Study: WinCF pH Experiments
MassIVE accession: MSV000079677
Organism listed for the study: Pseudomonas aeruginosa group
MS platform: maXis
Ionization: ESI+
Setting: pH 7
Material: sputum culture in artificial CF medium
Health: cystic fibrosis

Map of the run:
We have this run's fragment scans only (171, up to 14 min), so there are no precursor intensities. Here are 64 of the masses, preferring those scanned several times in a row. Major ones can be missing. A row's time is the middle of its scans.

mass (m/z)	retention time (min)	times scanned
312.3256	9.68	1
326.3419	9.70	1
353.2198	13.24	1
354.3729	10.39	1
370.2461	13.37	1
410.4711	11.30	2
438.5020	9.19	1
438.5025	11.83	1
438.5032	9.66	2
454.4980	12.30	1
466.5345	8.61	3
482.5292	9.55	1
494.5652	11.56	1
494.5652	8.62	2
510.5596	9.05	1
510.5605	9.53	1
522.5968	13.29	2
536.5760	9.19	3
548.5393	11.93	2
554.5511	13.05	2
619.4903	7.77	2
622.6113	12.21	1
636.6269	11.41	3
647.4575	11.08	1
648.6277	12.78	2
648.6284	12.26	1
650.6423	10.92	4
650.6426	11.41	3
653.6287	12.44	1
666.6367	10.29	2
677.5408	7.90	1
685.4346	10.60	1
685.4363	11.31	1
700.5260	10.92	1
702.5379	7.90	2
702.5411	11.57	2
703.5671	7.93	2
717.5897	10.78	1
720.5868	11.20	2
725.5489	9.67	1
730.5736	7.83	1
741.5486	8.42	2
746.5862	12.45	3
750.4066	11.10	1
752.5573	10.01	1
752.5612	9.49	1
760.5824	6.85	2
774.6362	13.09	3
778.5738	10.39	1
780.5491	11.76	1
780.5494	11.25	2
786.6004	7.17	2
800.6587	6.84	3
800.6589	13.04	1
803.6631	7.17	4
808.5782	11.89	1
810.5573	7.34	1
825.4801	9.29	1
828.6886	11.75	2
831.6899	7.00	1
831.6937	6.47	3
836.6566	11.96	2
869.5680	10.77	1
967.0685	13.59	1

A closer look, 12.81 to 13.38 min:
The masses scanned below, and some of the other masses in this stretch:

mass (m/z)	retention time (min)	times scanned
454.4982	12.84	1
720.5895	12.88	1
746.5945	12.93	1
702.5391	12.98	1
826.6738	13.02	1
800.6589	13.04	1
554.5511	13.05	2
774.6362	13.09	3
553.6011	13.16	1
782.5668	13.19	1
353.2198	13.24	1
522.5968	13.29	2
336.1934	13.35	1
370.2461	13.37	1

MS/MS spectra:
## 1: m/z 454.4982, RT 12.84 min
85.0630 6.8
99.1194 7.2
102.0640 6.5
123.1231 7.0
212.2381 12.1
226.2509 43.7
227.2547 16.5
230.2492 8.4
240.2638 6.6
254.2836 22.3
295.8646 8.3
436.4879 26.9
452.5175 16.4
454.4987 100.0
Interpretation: Ion formula probably C30H64NO+.

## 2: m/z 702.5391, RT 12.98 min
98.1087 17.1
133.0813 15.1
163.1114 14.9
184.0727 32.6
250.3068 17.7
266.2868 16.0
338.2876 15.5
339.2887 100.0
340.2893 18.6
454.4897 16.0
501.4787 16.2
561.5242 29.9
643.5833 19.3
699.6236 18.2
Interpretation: Ion formula probably C39H77NO7P+. A better scan would help confirm this. (p = 0.82).
Peaks:
  561.5242 = C37H69O3+
  339.2887 = C21H39O3+
  163.1114 = C11H15O+

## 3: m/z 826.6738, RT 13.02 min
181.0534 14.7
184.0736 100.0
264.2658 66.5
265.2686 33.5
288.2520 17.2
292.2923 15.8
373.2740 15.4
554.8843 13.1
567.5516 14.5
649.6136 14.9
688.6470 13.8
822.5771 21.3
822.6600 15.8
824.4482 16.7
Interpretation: Formula: undetermined. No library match.

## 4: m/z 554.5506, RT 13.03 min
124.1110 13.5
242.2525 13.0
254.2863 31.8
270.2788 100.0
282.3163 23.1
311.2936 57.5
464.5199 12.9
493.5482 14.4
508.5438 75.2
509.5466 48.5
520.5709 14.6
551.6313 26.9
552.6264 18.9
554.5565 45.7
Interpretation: Ion formula probably C35H72NO3+. (p = 0.81).
Peaks:
  554.5565 = precursor
  508.5438 = C34H70NO+
  464.5199 = C32H66N+
  311.2936 = C20H39O2+
  282.3163 = C19H40N+
  270.2788 = C17H36NO+
  124.1110 = C8H14N+

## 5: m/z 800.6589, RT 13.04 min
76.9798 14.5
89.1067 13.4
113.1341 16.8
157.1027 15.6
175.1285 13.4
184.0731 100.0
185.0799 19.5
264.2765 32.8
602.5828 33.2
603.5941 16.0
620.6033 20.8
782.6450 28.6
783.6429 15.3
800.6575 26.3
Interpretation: Mass differences fit H2O to 782.6450. Fragments with one fitting formula: 89.1067 C4H13N2+. Formula: undetermined. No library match.

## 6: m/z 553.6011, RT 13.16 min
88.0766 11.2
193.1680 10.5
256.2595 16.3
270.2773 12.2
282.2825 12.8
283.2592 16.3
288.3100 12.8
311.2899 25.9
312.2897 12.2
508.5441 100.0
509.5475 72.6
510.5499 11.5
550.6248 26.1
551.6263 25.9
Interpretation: Mass differences fit C2H7N to 508.5441. Fragments with one fitting formula: 88.0766 C4H10NO+. Formula: undetermined. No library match.

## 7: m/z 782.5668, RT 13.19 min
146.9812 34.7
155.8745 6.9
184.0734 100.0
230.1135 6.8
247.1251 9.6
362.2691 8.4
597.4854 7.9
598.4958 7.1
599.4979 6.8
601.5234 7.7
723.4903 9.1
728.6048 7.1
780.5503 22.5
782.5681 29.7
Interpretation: C44H81NO8P+; most likely C44H80NO8P as [M+H]+. No structure assigned. (p = 0.77). Class: Glycerophospholipids.
Peaks:
  782.5681 = precursor
  723.4903 = C41H72O8P+
  362.2691 = C22H36NO3+
  230.1135 = C7H21NO5P+

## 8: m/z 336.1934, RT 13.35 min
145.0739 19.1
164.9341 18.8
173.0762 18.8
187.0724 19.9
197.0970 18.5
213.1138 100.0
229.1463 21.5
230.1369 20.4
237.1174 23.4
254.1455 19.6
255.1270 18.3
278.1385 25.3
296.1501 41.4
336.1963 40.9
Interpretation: Ion formula probably C18H22N7+. Much of the strong signal is not assigned to this ion.

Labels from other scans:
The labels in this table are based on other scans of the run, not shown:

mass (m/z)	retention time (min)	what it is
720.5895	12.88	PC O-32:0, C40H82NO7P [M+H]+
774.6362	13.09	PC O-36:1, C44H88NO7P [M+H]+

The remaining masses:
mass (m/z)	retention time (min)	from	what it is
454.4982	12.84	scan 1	tentatively C30H64NO+
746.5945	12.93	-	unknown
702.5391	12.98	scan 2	tentatively C39H77NO7P+
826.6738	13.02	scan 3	unknown
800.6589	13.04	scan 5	unknown
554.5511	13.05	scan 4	tentatively C35H72NO3+
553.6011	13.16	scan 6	unknown
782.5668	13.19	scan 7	probably C44H80NO8P [M+H]+
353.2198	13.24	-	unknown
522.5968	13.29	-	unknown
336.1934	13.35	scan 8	tentatively C18H22N7+ (the spectrum may be mixed)
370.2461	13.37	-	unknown